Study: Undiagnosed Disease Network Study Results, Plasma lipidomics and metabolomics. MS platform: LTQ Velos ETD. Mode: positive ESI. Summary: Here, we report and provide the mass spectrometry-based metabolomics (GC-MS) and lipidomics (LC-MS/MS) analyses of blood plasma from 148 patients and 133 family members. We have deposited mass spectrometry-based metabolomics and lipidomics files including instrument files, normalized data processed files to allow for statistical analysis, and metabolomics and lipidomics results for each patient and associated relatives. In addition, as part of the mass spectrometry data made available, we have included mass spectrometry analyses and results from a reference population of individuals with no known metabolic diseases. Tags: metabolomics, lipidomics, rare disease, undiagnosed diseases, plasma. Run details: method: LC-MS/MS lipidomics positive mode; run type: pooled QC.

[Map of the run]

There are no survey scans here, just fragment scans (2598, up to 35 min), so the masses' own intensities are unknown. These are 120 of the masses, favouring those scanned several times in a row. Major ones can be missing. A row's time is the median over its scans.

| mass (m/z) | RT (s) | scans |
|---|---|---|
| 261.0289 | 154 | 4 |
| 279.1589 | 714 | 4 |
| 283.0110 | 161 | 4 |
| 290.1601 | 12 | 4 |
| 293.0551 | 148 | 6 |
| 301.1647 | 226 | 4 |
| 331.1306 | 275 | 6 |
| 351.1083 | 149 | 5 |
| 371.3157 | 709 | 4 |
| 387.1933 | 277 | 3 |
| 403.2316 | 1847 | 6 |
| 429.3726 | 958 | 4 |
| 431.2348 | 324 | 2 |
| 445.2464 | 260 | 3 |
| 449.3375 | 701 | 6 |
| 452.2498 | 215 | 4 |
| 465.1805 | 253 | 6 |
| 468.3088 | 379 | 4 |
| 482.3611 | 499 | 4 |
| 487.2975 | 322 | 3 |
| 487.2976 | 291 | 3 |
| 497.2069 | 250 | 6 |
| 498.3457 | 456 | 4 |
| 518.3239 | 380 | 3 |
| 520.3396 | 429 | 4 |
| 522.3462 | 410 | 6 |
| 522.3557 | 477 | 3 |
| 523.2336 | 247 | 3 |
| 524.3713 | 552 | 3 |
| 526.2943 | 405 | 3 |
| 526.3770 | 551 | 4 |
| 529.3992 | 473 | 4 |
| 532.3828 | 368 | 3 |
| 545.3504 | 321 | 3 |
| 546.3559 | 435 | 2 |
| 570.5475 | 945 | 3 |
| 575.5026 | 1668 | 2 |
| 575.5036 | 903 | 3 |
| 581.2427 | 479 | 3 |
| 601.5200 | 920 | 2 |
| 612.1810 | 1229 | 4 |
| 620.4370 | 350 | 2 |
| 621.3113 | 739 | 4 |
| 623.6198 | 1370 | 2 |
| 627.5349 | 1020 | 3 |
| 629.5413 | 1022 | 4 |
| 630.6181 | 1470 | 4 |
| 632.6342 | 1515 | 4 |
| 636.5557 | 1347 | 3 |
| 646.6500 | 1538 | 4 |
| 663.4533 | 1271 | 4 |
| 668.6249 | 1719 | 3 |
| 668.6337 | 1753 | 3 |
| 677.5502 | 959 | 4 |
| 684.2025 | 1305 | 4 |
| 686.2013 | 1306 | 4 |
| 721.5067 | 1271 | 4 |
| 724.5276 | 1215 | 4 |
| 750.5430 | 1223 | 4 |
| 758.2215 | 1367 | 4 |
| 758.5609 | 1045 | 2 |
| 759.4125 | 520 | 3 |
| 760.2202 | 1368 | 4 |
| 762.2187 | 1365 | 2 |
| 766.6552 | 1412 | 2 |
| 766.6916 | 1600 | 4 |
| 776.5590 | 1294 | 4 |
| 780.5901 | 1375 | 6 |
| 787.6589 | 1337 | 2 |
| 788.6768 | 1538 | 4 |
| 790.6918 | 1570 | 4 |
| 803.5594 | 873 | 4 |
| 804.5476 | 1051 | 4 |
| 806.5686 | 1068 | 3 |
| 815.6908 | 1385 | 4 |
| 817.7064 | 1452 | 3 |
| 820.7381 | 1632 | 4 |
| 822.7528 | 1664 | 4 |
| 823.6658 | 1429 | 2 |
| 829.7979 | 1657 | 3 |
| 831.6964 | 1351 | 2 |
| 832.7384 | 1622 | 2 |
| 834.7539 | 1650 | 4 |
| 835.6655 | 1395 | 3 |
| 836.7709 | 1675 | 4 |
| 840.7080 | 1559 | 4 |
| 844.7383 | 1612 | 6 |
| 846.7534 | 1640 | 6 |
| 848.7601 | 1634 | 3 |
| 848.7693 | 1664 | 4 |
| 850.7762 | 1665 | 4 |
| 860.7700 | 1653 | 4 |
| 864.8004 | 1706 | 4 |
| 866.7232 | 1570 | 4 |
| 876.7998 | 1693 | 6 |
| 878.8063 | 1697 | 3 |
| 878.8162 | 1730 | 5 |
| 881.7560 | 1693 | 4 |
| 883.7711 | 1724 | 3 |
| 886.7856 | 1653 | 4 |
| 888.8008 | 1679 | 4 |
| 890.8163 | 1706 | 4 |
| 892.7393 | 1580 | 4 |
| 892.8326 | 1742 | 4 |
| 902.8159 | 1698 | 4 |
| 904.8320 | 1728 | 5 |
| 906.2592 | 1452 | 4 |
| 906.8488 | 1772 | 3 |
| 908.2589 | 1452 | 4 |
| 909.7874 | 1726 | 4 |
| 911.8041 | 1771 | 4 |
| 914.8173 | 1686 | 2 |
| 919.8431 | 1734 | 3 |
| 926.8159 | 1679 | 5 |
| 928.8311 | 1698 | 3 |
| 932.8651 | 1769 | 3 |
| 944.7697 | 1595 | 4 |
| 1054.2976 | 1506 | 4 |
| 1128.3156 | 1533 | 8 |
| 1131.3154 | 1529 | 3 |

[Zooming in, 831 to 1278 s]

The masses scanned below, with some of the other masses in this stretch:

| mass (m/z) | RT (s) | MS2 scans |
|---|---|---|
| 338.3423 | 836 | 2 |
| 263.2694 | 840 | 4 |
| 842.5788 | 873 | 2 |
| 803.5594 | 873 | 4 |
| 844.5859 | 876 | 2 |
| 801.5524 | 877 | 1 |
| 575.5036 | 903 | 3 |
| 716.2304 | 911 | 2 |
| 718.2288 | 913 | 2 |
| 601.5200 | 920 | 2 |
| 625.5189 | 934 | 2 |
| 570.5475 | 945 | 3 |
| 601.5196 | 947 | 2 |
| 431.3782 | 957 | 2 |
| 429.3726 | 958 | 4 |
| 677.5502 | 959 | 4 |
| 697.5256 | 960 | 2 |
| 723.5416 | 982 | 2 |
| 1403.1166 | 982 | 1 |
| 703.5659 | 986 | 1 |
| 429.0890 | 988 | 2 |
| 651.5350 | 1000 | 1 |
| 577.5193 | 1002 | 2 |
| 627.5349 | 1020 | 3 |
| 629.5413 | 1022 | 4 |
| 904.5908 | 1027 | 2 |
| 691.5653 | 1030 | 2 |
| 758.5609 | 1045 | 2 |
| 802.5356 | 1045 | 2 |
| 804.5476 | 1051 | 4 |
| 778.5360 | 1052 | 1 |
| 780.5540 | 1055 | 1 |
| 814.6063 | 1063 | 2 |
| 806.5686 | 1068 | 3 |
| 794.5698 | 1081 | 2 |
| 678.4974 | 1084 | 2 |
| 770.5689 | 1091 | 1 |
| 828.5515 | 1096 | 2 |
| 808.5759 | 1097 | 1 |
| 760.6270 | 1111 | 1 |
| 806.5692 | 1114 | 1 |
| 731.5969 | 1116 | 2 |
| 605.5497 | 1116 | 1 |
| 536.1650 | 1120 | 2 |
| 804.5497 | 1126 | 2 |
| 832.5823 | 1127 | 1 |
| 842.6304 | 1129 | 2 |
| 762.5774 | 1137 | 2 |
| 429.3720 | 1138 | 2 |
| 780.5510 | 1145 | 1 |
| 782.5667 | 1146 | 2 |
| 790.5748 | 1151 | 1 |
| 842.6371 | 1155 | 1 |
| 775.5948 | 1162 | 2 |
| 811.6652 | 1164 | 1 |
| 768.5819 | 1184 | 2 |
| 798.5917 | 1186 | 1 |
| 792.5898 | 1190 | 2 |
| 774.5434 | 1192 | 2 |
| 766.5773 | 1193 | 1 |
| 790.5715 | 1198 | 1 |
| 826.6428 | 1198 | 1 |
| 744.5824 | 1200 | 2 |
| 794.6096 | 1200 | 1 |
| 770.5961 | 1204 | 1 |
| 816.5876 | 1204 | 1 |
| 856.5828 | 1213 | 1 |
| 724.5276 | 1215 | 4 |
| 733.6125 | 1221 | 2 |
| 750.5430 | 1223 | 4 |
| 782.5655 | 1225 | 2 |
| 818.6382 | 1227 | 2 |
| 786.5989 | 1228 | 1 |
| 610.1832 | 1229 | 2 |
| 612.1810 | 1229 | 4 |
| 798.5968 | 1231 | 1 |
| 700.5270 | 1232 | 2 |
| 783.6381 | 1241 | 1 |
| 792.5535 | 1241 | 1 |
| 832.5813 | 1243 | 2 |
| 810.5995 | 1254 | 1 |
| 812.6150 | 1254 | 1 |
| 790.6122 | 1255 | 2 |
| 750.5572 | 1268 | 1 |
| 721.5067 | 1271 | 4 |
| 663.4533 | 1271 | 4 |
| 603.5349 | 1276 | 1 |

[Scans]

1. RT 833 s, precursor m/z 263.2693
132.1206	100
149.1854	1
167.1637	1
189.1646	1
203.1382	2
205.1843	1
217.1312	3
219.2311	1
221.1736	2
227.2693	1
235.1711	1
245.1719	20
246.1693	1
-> Best ion formula, uncertain: C14H35N2O2+. This scan alone may not settle the call. Some main peaks are unassigned, so the spectrum may be mixed.

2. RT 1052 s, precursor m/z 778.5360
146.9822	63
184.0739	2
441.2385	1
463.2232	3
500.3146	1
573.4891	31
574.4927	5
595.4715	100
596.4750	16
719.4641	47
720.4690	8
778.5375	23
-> Best ion formula, uncertain: C42H78NNaO8P+. Class: Glycerophospholipids.
Assigned peaks: 146.9822 = C2H5NaO4P+ | 573.4891 = C37H65O4+ | 719.4641 = C39H69NaO8P+ | 778.5375 = C42H78NNaO8P+ precursor

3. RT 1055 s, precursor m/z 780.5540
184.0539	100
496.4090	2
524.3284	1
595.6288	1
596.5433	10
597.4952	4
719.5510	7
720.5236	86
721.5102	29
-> Best ion formula, uncertain: C44H79NO8P+. This scan alone may not settle the call.

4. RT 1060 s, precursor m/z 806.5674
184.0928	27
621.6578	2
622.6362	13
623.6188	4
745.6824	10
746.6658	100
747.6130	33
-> Best ion formula, uncertain: C46H81NO8P+. This scan alone may not settle the call. Some main peaks are unassigned, so the spectrum may be mixed.

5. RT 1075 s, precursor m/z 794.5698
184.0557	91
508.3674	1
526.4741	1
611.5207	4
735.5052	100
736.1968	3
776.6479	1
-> Best ion formula, uncertain: C45H81NO8P+. This scan alone may not settle the call. Some main peaks are unassigned, so the spectrum may be mixed.

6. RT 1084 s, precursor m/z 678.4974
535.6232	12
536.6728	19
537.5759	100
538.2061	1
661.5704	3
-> Likely inorganic or metal-containing ion. This scan alone may not settle the call.

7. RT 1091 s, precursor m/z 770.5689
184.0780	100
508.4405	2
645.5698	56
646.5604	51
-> Best ion formula, uncertain: C43H81NO8P+.

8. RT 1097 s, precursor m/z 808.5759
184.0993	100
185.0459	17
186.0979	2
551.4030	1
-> Best ion formula, uncertain: C46H81NO8P+. What was isolated is the M+2 isotope of that ion.

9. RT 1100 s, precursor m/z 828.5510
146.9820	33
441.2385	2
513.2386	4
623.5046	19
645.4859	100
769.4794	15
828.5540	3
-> Ion C46H80NNaO8P+, likely [M+Na]+ of C46H80NO8P; structure open.
Assigned peaks: 146.9820 = C2H5NaO4P+ | 513.2386 = C27H39NaO6P+ | 623.5046 = C41H67O4+ | 769.4794 = C43H71NaO8P+ | 828.5540 = C46H80NNaO8P+ precursor

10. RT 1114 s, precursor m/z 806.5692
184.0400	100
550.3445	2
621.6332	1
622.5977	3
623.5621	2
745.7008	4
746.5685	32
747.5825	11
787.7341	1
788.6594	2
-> Ion C46H81NO8P+, likely [M+H]+ of C46H80NO8P; structure open. This scan alone may not settle the call.
Assigned peaks: 184.0400 = C11H6NO2+

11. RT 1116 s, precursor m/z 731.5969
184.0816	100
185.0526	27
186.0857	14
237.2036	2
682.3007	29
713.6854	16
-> Best ion formula, uncertain: C41H82N2O6P+. What was isolated is the M+2 isotope of that ion.

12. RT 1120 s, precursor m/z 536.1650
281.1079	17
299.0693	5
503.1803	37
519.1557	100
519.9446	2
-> Likely siloxane background ion. This scan alone may not settle the call.

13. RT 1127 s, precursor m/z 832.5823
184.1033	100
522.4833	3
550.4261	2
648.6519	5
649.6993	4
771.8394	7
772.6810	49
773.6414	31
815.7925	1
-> Best ion formula, uncertain: C48H83NO8P+. This scan alone may not settle the call. Some main peaks are unassigned, so the spectrum may be mixed.

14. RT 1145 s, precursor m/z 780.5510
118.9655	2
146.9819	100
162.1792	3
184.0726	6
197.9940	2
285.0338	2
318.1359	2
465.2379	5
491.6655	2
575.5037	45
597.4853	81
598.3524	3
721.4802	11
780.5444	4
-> Ion C42H80NNaO8P+, likely [M+Na]+ of C42H80NO8P; structure open.
Assigned peaks: 146.9819 = C2H5NaO4P+ | 465.2379 = C23H39NaO6P+ | 721.4802 = C39H71NaO8P+ | 780.5444 = C42H80NNaO8P+ precursor

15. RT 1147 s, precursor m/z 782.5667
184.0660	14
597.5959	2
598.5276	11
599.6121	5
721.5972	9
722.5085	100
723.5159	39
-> Best ion formula, uncertain: C42H82NNaO8P+. This scan alone may not settle the call.
Assigned peaks: 599.6121 = C40H80NaO+ | 722.5085 = C39H74NNaO7P+

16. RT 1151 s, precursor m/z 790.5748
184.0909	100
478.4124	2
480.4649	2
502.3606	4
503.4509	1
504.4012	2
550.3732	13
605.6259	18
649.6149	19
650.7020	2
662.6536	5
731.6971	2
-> Best ion formula, uncertain: C46H81NO7P+. This scan alone may not settle the call. Some main peaks are unassigned, so the spectrum may be mixed.

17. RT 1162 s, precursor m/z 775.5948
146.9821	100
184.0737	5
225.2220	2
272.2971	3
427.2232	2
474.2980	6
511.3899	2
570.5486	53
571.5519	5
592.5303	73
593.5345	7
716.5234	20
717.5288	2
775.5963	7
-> Best ion formula, uncertain: C42H84N2O8P+. This scan alone may not settle the call.
Assigned peaks: 184.0737 = C5H15NO4P+ | 474.2980 = C24H45NO6P+ | 592.5303 = C37H70NO4+ | 716.5234 = C39H75NO8P+ | 775.5963 = C42H84N2O8P+ precursor

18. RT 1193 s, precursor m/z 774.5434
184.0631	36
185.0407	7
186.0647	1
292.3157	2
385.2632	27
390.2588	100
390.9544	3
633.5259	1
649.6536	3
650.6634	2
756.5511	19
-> Best ion formula, uncertain: C45H77NO7P+. This scan alone may not settle the call.

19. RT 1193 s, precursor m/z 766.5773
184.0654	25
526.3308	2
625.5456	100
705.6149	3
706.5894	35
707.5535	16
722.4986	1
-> Best ion formula, uncertain: C44H81NO7P+. This scan alone may not settle the call.

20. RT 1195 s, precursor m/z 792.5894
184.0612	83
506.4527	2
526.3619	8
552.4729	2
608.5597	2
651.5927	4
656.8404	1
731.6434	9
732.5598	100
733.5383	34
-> Best ion formula, uncertain: C46H83NO7P+.
Assigned peaks: 184.0612 = C8H10NO4+ | 733.5383 = C43H76NO6P+•

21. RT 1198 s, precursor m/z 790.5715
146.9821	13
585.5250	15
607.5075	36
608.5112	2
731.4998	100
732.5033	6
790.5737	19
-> Ion C44H82NNaO7P+, likely [M+Na]+ of C44H82NO7P; structure open.
Assigned peaks: 146.9821 = C2H5NaO4P+ | 585.5250 = C39H69O3+ | 731.4998 = C41H73NaO7P+ | 790.5737 = C44H82NNaO7P+ precursor

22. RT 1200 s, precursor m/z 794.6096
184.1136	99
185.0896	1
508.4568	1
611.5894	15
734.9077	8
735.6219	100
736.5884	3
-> Best ion formula, uncertain: C46H85NO7P+. This scan alone may not settle the call.

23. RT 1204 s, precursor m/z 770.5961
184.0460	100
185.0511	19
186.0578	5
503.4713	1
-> Best ion formula, uncertain: C44H83NO7P+. What was isolated is the M+2 isotope of that ion.

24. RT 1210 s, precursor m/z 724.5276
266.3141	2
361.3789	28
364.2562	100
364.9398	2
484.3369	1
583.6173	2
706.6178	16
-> Best ion formula, uncertain: C41H75NO7P+. This scan alone may not settle the call.

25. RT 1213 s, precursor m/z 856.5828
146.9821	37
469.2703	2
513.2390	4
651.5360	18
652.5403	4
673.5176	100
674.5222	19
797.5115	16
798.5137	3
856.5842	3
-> Tentatively the lipid PC 40:6 (C48H84NO8P, [M+Na]+).
Assigned peaks: 146.9821 = C2H5NaO4P+ | 513.2390 = C27H39NaO6P+ | 651.5360 = C43H71O4+ | 797.5115 = C45H75NaO8P+ | 856.5842 = C48H84NNaO8P+ precursor

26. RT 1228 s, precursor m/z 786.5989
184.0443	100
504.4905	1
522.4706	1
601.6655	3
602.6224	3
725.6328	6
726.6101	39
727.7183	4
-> Best ion formula, uncertain: C44H85NO8P+.

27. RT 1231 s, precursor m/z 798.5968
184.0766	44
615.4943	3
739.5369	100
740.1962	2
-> Best ion formula, uncertain: C45H85NO8P+. This scan alone may not settle the call. Some main peaks are unassigned, so the spectrum may be mixed.

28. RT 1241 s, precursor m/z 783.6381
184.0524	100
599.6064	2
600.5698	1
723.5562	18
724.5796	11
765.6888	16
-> Likely the lipid SM 40:3;O2 (C45H87N2O6P, [M+H]+). This scan alone may not settle the call.
Assigned peaks: 723.5562 = C42H78NO6P+• | 724.5796 = C43H81O6P+•

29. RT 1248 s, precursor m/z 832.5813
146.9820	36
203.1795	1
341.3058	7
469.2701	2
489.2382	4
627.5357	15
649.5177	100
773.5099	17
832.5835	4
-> Tentatively the lipid PC 38:4 (C46H84NO8P, [M+Na]+).
Assigned peaks: 146.9820 = C2H5NaO4P+ | 341.3058 = C21H41O3+ | 489.2382 = C25H39NaO6P+ | 627.5357 = C41H71O4+ | 773.5099 = C43H75NaO8P+ | 832.5835 = C46H84NNaO8P+ precursor

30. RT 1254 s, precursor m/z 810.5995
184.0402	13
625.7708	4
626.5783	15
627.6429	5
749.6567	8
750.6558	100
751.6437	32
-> Best ion formula, uncertain: C46H85NO8P+. Some main peaks are unassigned, so the spectrum may be mixed.

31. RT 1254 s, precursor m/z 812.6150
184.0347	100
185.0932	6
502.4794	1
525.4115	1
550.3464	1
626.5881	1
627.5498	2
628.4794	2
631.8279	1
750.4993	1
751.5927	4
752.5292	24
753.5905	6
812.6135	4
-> The ion is C46H87NO8P+. This scan alone may not settle the call.

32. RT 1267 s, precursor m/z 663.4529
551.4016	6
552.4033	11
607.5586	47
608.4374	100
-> Likely Tris(2,4-di-tert-butylphenyl)phosphate, CC(C)(C)c1ccc(OP(=O)(Oc2ccc(C(C)(C)C)cc2C(C)(C)C)Oc2ccc(C(C)(C)C)cc2C(C)(C)C)c(C(C)(C)C)c1 (C42H63O4P, [M+H]+). This scan alone may not settle the call.
Assigned peaks: 608.4374 = C39H61O3P+•
Ranked candidates for C42H63O4P [M+H]+: Tris(2,4-di-tert-butylphenyl)phosphate, CC(C)(C)c1ccc(OP(=O)(Oc2ccc(C(C)(C)C)cc2C(C)(C)C)Oc2ccc(C(C)(C)C)cc2C(C)(C)C)c(C(C)(C)C)c1 (0.77) | other (0.23)

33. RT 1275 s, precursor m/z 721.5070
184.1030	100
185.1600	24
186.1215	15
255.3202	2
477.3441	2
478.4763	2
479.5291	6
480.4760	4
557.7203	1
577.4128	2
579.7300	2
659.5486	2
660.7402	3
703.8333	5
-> Best ion formula, uncertain: C38H73O12+. This scan alone may not settle the call. Some main peaks are unassigned, so the spectrum may be mixed.

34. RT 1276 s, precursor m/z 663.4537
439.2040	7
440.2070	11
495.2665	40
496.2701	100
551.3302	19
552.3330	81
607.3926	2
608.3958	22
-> Likely Tris(2,4-di-tert-butylphenyl)phosphate, CC(C)(C)c1ccc(OP(=O)(Oc2ccc(C(C)(C)C)cc2C(C)(C)C)Oc2ccc(C(C)(C)C)cc2C(C)(C)C)c(C(C)(C)C)c1 (C42H63O4P, [M+H]+).

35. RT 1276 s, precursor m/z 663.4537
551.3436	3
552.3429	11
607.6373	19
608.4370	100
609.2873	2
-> Likely Tris(2,4-di-tert-butylphenyl)phosphate, CC(C)(C)c1ccc(OP(=O)(Oc2ccc(C(C)(C)C)cc2C(C)(C)C)Oc2ccc(C(C)(C)C)cc2C(C)(C)C)c(C(C)(C)C)c1 (C42H63O4P, [M+H]+). Class: Organic phosphoric acids and derivatives. This scan alone may not settle the call.
Assigned peaks: 608.4370 = C39H61O3P+•
Ranked candidates for C42H63O4P [M+H]+: Tris(2,4-di-tert-butylphenyl)phosphate, CC(C)(C)c1ccc(OP(=O)(Oc2ccc(C(C)(C)C)cc2C(C)(C)C)Oc2ccc(C(C)(C)C)cc2C(C)(C)C)c(C(C)(C)C)c1 (0.77) | other (0.23)

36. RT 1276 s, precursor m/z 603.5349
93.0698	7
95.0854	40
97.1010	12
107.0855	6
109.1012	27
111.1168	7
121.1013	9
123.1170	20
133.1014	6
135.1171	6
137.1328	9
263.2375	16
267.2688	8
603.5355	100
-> Ion C39H71O4+, likely [M+H-H2O]+ of C39H72O5; structure open. Class: Glycerolipids.
Assigned peaks: 93.0698 = C7H9+ | 95.0854 = C7H11+ | 97.1010 = C7H13+ | 107.0855 = C8H11+ | 109.1012 = C8H13+ | 111.1168 = C8H15+ | 121.1013 = C9H13+ | 123.1170 = C9H15+ | 133.1014 = C10H13+ | 135.1171 = C10H15+ | 137.1328 = C10H17+ | 263.2375 = C18H31O+ | 267.2688 = C18H35O+ | 603.5355 = C39H71O4+ precursor

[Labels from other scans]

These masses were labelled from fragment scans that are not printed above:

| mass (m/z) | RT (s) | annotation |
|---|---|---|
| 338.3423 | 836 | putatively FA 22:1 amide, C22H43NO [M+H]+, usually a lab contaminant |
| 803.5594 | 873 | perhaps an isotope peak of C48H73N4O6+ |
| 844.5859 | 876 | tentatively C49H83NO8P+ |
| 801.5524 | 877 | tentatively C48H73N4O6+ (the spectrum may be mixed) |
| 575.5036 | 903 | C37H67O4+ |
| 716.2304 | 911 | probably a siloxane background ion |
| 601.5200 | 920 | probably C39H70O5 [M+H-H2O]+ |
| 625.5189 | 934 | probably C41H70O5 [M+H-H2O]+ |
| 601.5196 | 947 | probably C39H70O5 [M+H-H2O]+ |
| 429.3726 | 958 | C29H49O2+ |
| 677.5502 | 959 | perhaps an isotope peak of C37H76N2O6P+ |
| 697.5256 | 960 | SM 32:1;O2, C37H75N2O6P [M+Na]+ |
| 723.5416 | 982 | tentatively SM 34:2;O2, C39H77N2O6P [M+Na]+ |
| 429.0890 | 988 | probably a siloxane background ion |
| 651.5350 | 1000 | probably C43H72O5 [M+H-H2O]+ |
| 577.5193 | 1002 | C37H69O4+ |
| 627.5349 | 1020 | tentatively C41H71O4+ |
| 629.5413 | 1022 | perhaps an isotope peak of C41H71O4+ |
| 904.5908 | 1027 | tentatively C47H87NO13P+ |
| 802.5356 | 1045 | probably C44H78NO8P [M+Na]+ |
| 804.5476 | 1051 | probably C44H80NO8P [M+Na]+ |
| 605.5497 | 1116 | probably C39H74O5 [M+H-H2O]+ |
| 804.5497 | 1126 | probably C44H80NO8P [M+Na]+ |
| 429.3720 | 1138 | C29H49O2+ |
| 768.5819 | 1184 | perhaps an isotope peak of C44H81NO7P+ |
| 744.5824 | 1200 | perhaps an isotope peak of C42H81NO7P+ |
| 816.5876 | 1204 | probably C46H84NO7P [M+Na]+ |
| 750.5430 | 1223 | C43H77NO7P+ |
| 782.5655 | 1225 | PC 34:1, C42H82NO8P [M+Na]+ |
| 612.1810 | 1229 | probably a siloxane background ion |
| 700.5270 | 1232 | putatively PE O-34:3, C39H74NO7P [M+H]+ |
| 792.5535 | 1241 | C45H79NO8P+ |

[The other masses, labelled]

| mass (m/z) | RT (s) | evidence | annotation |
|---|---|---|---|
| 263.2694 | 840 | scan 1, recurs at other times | tentatively C14H35N2O2+ (the spectrum may be mixed) (perhaps background, or a peak's tail) |
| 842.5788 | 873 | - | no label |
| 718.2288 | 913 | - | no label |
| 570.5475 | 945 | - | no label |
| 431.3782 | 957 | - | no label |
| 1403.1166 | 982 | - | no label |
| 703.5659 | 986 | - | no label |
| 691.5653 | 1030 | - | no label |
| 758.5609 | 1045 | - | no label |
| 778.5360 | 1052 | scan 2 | tentatively C42H78NNaO8P+ |
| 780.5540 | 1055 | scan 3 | tentatively C44H79NO8P+ |
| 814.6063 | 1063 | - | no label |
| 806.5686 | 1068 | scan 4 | tentatively C46H81NO8P+ (the spectrum may be mixed) |
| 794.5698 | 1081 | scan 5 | tentatively C45H81NO8P+ (the spectrum may be mixed) |
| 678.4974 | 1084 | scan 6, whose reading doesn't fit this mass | no label |
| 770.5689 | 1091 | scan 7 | tentatively C43H81NO8P+ |
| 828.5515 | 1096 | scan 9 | probably C46H80NO8P [M+Na]+ |
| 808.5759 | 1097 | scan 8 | perhaps an isotope peak of C46H81NO8P+ |
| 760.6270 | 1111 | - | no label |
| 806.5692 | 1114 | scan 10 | probably C46H80NO8P [M+H]+ |
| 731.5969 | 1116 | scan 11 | perhaps an isotope peak of C41H82N2O6P+ |
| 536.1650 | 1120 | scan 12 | probably a siloxane background ion |
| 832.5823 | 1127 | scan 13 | tentatively C48H83NO8P+ (the spectrum may be mixed) |
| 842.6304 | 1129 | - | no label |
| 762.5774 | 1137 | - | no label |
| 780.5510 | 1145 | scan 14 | probably C42H80NO8P [M+Na]+ |
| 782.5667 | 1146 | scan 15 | tentatively C42H82NNaO8P+ |
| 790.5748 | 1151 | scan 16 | tentatively C46H81NO7P+ (the spectrum may be mixed) |
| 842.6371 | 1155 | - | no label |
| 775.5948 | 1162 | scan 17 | tentatively C42H84N2O8P+ |
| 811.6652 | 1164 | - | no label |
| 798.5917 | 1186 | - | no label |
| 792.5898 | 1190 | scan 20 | tentatively C46H83NO7P+ |
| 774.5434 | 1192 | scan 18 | tentatively C45H77NO7P+ |
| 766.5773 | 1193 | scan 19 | tentatively C44H81NO7P+ |
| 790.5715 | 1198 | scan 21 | probably C44H82NO7P [M+Na]+ |
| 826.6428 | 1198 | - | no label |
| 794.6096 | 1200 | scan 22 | tentatively C46H85NO7P+ |
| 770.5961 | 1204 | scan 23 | perhaps an isotope peak of C44H83NO7P+ |
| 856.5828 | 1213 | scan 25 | tentatively PC 40:6, C48H84NO8P [M+Na]+ |
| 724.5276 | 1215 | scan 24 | tentatively C41H75NO7P+ |
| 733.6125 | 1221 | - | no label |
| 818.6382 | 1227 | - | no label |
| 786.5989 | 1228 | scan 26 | tentatively C44H85NO8P+ |
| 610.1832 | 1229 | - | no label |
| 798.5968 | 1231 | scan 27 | tentatively C45H85NO8P+ (the spectrum may be mixed) |
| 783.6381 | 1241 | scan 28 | likely SM 40:3;O2, C45H87N2O6P [M+H]+ |
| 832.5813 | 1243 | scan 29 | tentatively PC 38:4, C46H84NO8P [M+Na]+ |
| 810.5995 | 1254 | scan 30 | tentatively C46H85NO8P+ (the spectrum may be mixed) |
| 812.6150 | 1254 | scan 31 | probably C46H87NO8P+ |
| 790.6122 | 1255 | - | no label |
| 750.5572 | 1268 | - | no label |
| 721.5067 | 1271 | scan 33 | tentatively C38H73O12+ (the spectrum may be mixed) |
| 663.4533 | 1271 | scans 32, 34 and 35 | likely Tris(2,4-di-tert-butylphenyl)phosphate, C42H63O4P [M+H]+, usually a lab contaminant |
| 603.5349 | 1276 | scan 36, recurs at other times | probably C39H72O5 [M+H-H2O]+ (perhaps background, or a peak's tail) |